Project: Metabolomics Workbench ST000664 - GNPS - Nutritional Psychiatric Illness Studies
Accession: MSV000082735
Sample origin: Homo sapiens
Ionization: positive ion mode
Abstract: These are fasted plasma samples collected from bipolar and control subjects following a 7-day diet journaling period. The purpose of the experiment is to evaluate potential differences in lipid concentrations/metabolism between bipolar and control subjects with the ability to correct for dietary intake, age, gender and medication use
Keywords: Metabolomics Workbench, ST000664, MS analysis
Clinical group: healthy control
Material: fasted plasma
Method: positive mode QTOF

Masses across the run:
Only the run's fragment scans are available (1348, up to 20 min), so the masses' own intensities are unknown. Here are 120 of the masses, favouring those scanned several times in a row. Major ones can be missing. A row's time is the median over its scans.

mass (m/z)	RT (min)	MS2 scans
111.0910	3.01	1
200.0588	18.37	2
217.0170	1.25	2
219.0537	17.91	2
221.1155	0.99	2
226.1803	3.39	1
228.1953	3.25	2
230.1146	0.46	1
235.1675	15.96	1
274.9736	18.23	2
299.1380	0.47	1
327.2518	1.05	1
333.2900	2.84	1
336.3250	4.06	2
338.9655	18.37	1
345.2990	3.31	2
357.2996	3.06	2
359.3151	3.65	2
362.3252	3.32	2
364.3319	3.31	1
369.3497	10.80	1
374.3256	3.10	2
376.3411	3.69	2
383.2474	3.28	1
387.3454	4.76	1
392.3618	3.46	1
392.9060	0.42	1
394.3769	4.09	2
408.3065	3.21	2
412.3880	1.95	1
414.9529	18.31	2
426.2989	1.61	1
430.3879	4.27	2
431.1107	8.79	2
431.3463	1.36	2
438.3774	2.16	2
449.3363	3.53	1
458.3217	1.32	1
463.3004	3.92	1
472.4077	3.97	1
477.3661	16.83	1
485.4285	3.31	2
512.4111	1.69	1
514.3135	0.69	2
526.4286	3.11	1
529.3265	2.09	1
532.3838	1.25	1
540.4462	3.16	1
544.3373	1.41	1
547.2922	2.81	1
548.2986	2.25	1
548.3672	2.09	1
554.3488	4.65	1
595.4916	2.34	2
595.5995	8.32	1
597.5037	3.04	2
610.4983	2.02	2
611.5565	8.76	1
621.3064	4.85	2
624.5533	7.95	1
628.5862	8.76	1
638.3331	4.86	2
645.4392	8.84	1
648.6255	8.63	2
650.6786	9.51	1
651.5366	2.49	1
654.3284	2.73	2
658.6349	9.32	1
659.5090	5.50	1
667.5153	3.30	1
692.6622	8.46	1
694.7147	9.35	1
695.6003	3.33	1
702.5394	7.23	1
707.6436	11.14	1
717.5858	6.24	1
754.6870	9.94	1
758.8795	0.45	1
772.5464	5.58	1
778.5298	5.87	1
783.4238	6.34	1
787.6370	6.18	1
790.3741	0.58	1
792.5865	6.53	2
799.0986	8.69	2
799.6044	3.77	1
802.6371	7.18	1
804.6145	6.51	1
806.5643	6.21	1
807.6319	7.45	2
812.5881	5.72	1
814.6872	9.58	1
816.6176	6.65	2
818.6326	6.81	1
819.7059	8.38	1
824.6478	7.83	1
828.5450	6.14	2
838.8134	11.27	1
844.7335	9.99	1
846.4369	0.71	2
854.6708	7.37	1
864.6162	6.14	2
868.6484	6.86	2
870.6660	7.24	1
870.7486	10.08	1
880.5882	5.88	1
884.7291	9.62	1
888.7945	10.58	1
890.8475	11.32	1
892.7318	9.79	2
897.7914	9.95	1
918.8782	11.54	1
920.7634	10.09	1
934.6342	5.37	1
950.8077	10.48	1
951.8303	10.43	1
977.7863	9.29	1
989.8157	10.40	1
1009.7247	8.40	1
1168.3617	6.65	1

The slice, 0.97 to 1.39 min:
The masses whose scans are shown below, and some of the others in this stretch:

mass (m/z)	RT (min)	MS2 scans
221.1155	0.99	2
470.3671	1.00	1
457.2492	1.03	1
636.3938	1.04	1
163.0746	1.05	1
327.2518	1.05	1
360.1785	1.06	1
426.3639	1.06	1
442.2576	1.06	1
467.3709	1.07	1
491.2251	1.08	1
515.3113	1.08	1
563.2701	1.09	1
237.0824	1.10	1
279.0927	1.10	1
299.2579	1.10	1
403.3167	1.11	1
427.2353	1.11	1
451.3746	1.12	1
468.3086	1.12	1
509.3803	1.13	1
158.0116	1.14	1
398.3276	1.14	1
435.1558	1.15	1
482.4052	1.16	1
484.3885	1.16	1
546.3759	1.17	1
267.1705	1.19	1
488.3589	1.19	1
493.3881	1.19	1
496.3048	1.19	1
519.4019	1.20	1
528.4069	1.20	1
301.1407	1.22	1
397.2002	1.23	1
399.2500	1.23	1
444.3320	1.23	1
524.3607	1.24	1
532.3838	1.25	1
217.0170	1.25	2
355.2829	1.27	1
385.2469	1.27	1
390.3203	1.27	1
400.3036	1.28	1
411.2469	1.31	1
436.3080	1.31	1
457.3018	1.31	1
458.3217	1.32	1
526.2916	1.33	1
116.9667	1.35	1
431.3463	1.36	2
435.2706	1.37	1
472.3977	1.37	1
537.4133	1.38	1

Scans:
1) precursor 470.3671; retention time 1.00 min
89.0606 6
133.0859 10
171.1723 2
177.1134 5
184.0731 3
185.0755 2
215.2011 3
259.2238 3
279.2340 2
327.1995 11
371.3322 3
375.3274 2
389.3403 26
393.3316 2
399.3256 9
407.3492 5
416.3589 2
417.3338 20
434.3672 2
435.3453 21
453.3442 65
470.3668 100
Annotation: Best ion formula, uncertain: C23H52NO8+. The call may need more than this one scan. (p = 0.59).
Possible structures for C23H48O8 [M+NH4]+ (probability):
CCOCC(C)OCC(C)OCC(C)OCC(C)OCC(C)OCC(C)OCC(C)O (0.18)
CCOC(C)COC(C)COC(C)COC(C)COC(C)COC(C)COC(C)CO (0.05)
not listed (0.77)
Peak formulas, by exact mass:
m/z 470.3668 C23H52NO8+ precursor
m/z 453.3442 C23H49O8+ loss of NH3
m/z 327.1995 C14H31O8+
m/z 215.2011 C13H27O2+
m/z 177.1134 C8H17O4+
m/z 133.0859 C6H13O3+
m/z 89.0606 C4H9O2+

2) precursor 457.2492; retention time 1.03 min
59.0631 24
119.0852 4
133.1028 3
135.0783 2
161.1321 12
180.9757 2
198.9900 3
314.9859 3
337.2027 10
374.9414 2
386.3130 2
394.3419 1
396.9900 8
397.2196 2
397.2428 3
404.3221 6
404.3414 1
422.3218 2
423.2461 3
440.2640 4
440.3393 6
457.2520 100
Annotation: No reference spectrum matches. Formula: undetermined. Low-mass fragments fit 161.1321 C12H17+, 119.0852 C9H11+.

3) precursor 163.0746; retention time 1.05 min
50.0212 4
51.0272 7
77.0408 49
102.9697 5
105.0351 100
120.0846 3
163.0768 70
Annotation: Best ion formula, uncertain: C10H11O2+. A better scan would help confirm this. Much of the strong signal is not assigned to this ion.

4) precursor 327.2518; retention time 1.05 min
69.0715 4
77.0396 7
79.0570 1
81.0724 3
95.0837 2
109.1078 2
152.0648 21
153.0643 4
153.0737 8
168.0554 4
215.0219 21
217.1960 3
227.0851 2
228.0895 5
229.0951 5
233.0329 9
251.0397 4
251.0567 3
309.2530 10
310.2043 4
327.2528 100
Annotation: Best ion formula, uncertain: C19H35O4+. The call may need more than this one scan.

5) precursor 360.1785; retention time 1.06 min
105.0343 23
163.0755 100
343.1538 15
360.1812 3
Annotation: [M+NH4]+ of C20H22O5; a weak lead is Di(propylene glycol) dibenzoate, CC(COCC(C)OC(=O)c1ccccc1)OC(=O)c1ccccc1 or something close to it. (p = 0.58).
Possible structures for C20H22O5 [M+NH4]+ (probability):
Di(propylene glycol) dibenzoate, CC(COCC(C)OC(=O)c1ccccc1)OC(=O)c1ccccc1 (0.40)
3-(3-benzoyloxypropoxy)propyl benzoate, O=C(OCCCOCCCOC(=O)c1ccccc1)c1ccccc1 (0.08)
2-(2-benzoyloxypropoxy)propyl benzoate, CC(COC(=O)c1ccccc1)OCC(C)OC(=O)c1ccccc1 (0.04)
2-(1-benzoyloxypropan-2-yloxy)propyl benzoate, CC(COC(=O)c1ccccc1)OC(C)COC(=O)c1ccccc1 (0.03)
not listed (0.45)
Peak formulas, by exact mass:
m/z 360.1812 C20H26NO5+ precursor
m/z 343.1538 C20H23O5+ loss of NH3
m/z 163.0755 C10H11O2+
m/z 105.0343 C7H5O+

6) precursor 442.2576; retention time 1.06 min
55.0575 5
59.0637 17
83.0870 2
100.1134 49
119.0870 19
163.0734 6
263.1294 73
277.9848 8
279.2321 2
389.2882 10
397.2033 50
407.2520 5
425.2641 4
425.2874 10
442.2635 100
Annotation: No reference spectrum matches. Formula: undetermined. Mass differences fit C2H7N to 397.2033. Low-mass fragments fit 100.1134 C6H14N+.

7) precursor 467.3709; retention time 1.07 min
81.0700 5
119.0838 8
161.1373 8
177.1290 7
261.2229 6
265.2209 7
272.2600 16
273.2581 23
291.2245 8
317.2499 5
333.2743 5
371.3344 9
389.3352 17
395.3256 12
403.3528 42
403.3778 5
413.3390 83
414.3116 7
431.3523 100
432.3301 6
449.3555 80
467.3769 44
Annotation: Best ion formula, uncertain: C28H51O5+. A better scan would help confirm this. (p = 0.83).
Peak formulas, by exact mass:
m/z 467.3769 C28H51O5+ precursor
m/z 431.3523 C28H47O3+ loss of 2 H2O
m/z 413.3390 C28H45O2+ loss of 3 H2O
m/z 273.2581 C20H33+
m/z 261.2229 C18H29O+
m/z 81.0700 C6H9+

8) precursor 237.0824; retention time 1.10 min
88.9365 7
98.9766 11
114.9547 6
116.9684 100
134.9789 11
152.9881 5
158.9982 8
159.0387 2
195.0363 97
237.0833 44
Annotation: Likely inorganic or metal-containing ion. (p = 0.93)

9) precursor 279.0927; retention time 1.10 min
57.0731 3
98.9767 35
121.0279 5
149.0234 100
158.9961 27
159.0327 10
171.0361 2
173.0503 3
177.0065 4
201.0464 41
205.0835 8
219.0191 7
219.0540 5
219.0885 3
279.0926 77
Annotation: The ion is C18H16OP+. Much of the strong signal is not assigned to this ion.

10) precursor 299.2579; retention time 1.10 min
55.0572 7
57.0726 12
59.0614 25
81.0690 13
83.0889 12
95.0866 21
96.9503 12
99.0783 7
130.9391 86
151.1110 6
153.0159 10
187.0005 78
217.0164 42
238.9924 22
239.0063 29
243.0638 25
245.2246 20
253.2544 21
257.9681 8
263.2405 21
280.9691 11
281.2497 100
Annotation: Best ion formula, uncertain: C18H35O3+.

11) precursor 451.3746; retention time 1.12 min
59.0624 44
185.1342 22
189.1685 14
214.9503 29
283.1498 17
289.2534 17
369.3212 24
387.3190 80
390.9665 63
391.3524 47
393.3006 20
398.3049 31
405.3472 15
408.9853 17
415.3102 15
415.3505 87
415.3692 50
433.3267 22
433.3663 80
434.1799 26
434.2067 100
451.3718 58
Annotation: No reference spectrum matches. Formula: undetermined. Mass differences fit H2O to 433.3663.

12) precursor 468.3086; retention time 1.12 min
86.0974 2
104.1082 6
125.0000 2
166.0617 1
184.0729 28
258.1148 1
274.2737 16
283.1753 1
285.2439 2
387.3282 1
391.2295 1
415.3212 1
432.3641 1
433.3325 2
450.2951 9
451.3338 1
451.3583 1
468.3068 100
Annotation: The ion is C22H47NO7P+. (p = 1.00). Likely class: Glycerophospholipids.
Peak formulas, by exact mass:
m/z 468.3068 C22H47NO7P+ precursor
m/z 285.2439 C17H33O3+
m/z 274.2737 C16H36NO2+
m/z 184.0729 C5H15NO4P+
m/z 125.0000 C2H6O4P+
m/z 104.1082 C5H14NO+
m/z 86.0974 C5H12N+

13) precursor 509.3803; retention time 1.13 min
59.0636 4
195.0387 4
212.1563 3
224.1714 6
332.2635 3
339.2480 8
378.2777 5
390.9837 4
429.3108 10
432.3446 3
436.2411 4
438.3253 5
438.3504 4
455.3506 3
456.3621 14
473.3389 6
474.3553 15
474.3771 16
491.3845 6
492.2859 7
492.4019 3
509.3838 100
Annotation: Best ion formula, uncertain: C28H54NaO6+. Another ion of the same compound would help confirm this.

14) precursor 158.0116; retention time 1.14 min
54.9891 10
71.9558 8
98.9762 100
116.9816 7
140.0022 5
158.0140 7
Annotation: Likely inorganic or metal-containing ion. (p = 0.80)

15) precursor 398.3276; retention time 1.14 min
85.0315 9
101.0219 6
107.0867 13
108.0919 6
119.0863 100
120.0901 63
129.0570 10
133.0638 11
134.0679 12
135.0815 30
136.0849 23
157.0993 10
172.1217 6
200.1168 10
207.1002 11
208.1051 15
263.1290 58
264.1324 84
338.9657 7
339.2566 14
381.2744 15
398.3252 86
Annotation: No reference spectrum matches. Formula: undetermined. Mass differences fit C3H9N to 339.2566. Low-mass fragments fit 135.0815 C9H11O+, 119.0863 C9H11+, 107.0867 C8H11+.

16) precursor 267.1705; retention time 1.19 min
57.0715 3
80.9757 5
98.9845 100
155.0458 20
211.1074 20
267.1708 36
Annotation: Tentatively Tributyl phosphate, CCCCOP(=O)(OCCCC)OCCCC (C12H27O4P, [M+H]+). (p = 0.70). Likely class: Organic phosphoric acids and derivatives. A better scan would help confirm this.
Possible structures for C12H27O4P [M+H]+ (probability):
Tributyl phosphate, CCCCOP(=O)(OCCCC)OCCCC (0.70)
Triisobutyl phosphate, CC(C)COP(=O)(OCC(C)C)OCC(C)C (0.05)
not listed (0.25)
Peak formulas, by exact mass:
m/z 267.1708 C12H28O4P+ precursor
m/z 98.9845 H4O4P+

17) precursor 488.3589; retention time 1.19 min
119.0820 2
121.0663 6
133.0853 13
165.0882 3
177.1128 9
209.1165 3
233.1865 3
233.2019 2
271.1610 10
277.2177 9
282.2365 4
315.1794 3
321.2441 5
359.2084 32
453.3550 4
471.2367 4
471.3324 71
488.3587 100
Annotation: Likely formula C26H46O7 ([M+NH4]+, ion C26H50NO7+). A better scan would help confirm this. (p = 0.84).
Possible structures for C26H46O7 [M+NH4]+ (probability):
CC(C)(C)CC(C)(C)c1ccc(OCCOCCOCCOCCOCCOCCO)cc1 (0.43)
not listed (0.57)
Peak formulas, by exact mass:
m/z 488.3587 C26H50NO7+ precursor
m/z 471.3324 C26H47O7+ loss of NH3
m/z 359.2084 C18H31O7+
m/z 209.1165 C12H17O3+

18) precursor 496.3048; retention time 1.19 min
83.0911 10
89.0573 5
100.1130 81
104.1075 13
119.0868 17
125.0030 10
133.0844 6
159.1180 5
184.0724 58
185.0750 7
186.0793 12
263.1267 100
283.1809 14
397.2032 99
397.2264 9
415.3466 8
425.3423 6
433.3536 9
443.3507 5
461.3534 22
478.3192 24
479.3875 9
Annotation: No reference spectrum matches. Formula: undetermined. Low-mass fragments fit 159.1180 C12H15+, 119.0868 C9H11+, 104.1075 C5H14NO+, 100.1130 C6H14N+.

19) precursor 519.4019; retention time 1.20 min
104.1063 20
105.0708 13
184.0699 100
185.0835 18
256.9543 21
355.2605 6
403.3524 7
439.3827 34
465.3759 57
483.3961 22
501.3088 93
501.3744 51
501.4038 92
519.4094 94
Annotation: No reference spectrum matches. Formula: undetermined. Mass differences fit 3 H2O to 465.3759. Low-mass fragments fit 105.0708 C8H9+, 104.1063 C5H14NO+. Possible markers: 104.1063 (choline).

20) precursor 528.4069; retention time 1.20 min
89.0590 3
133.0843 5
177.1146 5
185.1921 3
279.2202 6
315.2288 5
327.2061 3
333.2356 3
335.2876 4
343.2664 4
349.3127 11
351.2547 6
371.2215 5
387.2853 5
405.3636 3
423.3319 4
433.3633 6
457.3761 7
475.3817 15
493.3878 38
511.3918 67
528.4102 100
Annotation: Best ion formula, uncertain: C26H58NO9+. A better scan would help confirm this.

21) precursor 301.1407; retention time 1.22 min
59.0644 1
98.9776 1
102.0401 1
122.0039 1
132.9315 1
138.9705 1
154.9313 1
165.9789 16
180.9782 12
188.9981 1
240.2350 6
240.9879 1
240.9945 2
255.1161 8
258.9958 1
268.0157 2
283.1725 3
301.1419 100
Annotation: Best ion formula, uncertain: C16H22NaO4+.

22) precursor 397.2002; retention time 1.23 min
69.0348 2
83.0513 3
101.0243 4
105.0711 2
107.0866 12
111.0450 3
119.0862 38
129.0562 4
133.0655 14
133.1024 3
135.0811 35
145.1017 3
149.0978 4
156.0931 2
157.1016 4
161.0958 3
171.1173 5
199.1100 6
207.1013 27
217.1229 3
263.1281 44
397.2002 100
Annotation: Best ion formula, uncertain: C24H29O5+. (p = 0.58).
Possible structures for C24H30O6 [M+H-H2O]+ (probability):
Dimethyldibenzylidene sorbitol, Cc1ccc(C2OC3COC(c4ccc(C)c(C)c4)OC3C(C(O)CO)O2)cc1C (0.10)
Cc1cc(C)cc(C2OC3COC(c4cc(C)cc(C)c4)OC3C(C(O)CO)O2)c1 (0.03)
not listed (0.87)
Peak formulas, by exact mass:
m/z 397.2002 C24H29O5+ precursor
m/z 263.1281 C15H19O4+
m/z 217.1229 C14H17O2+
m/z 207.1013 C12H15O3+
m/z 171.1173 C13H15+
m/z 161.0958 C11H13O+
m/z 157.1016 C12H13+
m/z 145.1017 C11H13+
m/z 135.0811 C9H11O+
m/z 133.1024 C10H13+
m/z 133.0655 C9H9O+
m/z 119.0862 C9H11+
m/z 111.0450 C6H7O2+
m/z 107.0866 C8H11+
m/z 105.0711 C8H9+
m/z 101.0243 C4H5O3+

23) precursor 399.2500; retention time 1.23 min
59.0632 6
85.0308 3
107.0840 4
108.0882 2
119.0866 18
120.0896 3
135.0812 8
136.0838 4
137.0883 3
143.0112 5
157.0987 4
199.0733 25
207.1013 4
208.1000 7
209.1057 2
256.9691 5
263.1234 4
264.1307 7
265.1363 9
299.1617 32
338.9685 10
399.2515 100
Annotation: [M+H]+ of C18H39O7P, probably Tri(butoxyethyl)phosphate, CCCCOCCOP(=O)(OCCOCCCC)OCCOCCCC. (p = 0.80). Likely class: Organic phosphoric acids and derivatives.
Possible structures for C18H39O7P [M+H]+ (probability):
Tri(butoxyethyl)phosphate, CCCCOCCOP(=O)(OCCOCCCC)OCCOCCCC (0.80)
not listed (0.20)
Peak formulas, by exact mass:
m/z 399.2515 C18H40O7P+ precursor
m/z 299.1617 C12H28O6P+
m/z 207.1013 C12H15O3+
m/z 199.0733 C6H16O5P+
m/z 143.0112 C2H8O5P+
m/z 135.0812 C9H11O+
m/z 119.0866 C9H11+

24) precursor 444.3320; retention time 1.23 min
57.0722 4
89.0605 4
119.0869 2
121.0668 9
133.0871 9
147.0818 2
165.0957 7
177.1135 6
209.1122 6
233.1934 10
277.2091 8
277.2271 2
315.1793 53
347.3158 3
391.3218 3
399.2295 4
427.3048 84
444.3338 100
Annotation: [M+NH4]+ of C24H42O6, probably CC(C)(C)CC(C)(C)c1ccc(OCCOCCOCCOCCOCCO)cc1. (p = 0.77). Likely class: Benzene and substituted derivatives.
Possible structures for C24H42O6 [M+NH4]+ (probability):
CC(C)(C)CC(C)(C)c1ccc(OCCOCCOCCOCCOCCO)cc1 (0.77)
not listed (0.23)
Peak formulas, by exact mass:
m/z 444.3338 C24H46NO6+ precursor
m/z 427.3048 C24H43O6+ loss of NH3
m/z 315.1793 C16H27O6+

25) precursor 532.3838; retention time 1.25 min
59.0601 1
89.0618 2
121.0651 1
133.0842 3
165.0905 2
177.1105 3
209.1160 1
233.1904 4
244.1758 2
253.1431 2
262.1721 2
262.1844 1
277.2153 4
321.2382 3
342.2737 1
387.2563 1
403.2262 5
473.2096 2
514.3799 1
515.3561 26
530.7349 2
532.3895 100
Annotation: Tentatively CC(C)(C)CC(C)(C)c1ccc(OCCOCCOCCOCCOCCOCCOCCO)cc1 (C28H50O8, [M+NH4]+). (p = 0.60). Likely class: Benzene and substituted derivatives. A better scan would help confirm this.
Possible structures for C28H50O8 [M+NH4]+ (probability):
CC(C)(C)CC(C)(C)c1ccc(OCCOCCOCCOCCOCCOCCOCCO)cc1 (0.60)
CCCCCC(C)(C)c1ccc(OCCOCCOCCOCCOCCOCCOCCO)cc1 (0.04)
not listed (0.36)
Peak formulas, by exact mass:
m/z 532.3895 C28H54NO8+ precursor
m/z 515.3561 C28H51O8+ loss of NH3
m/z 277.2153 C18H29O2+
m/z 253.1431 C14H21O4+
m/z 233.1904 C16H25O+
m/z 165.0905 C10H13O2+
m/z 121.0651 C8H9O+

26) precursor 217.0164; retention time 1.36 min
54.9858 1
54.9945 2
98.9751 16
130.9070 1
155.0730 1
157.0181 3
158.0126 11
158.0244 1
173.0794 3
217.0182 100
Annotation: Reads as iron adduct ion (FeC10H11NO+). (p = 0.55)

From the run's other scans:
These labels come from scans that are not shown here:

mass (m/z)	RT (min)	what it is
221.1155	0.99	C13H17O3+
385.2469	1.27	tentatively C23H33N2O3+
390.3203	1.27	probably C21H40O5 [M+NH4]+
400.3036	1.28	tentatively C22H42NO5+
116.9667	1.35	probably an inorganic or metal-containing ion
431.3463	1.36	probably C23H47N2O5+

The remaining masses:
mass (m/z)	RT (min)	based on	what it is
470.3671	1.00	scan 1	tentatively C23H52NO8+
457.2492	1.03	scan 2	unlabelled
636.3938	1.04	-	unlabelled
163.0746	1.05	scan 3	tentatively C10H11O2+ (the spectrum may be mixed)
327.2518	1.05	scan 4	tentatively C19H35O4+
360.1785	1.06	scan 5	tentatively Di(propylene glycol) dibenzoate or an isomer, C20H22O5 [M+NH4]+, usually a lab contaminant
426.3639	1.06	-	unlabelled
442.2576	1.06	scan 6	unlabelled
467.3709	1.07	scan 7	tentatively C28H51O5+
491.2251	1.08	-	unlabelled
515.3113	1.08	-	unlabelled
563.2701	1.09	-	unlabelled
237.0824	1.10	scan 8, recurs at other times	probably an inorganic or metal-containing ion (perhaps background, or a peak's tail)
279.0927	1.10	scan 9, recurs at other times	probably C18H16OP+ (the spectrum may be mixed) (perhaps background, or a peak's tail)
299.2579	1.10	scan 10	tentatively C18H35O3+
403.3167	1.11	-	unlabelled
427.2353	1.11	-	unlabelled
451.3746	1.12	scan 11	unlabelled
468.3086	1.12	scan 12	C22H47NO7P+
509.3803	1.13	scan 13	tentatively C28H54NaO6+
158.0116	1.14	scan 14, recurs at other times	probably an inorganic or metal-containing ion (perhaps background, or a peak's tail)
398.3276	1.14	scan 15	unlabelled
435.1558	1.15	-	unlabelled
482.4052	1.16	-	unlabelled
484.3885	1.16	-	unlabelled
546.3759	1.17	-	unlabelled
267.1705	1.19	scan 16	tentatively Tributyl phosphate, C12H27O4P [M+H]+, usually a lab contaminant
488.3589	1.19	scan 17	probably C26H46O7 [M+NH4]+
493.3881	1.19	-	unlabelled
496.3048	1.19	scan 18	unlabelled
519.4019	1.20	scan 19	unlabelled
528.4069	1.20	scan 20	tentatively C26H58NO9+
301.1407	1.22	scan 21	tentatively C16H22NaO4+
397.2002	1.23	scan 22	tentatively C24H29O5+
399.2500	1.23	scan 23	likely Tri(butoxyethyl)phosphate, C18H39O7P [M+H]+, usually a lab contaminant
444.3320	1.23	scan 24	likely CC(C)(C)CC(C)(C)c1ccc(OCCOCCOCCOCCOCCO)cc1, C24H42O6 [M+NH4]+, usually a lab contaminant
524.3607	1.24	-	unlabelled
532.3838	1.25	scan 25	tentatively CC(C)(C)CC(C)(C)c1ccc(OCCOCCOCCOCCOCCOCCOCCO)cc1, C28H50O8 [M+NH4]+, usually a lab contaminant
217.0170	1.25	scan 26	probably an iron adduct ion
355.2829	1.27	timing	probably [M+H-H2O]+ of the molecule that gives 390.3203 (C21H40O5)
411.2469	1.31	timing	probably [M+K]+ of the molecule that gives 390.3203 (C21H40O5)
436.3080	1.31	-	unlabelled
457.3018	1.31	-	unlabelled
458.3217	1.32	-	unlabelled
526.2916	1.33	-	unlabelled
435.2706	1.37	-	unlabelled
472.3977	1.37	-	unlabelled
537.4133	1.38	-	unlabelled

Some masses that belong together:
- At 1.27 min, 3 masses probably come from one molecule, C21H40O5: 390.3203 [M+NH4]+, 411.2469 [M+K]+ and 355.2829 [M+H-H2O]+.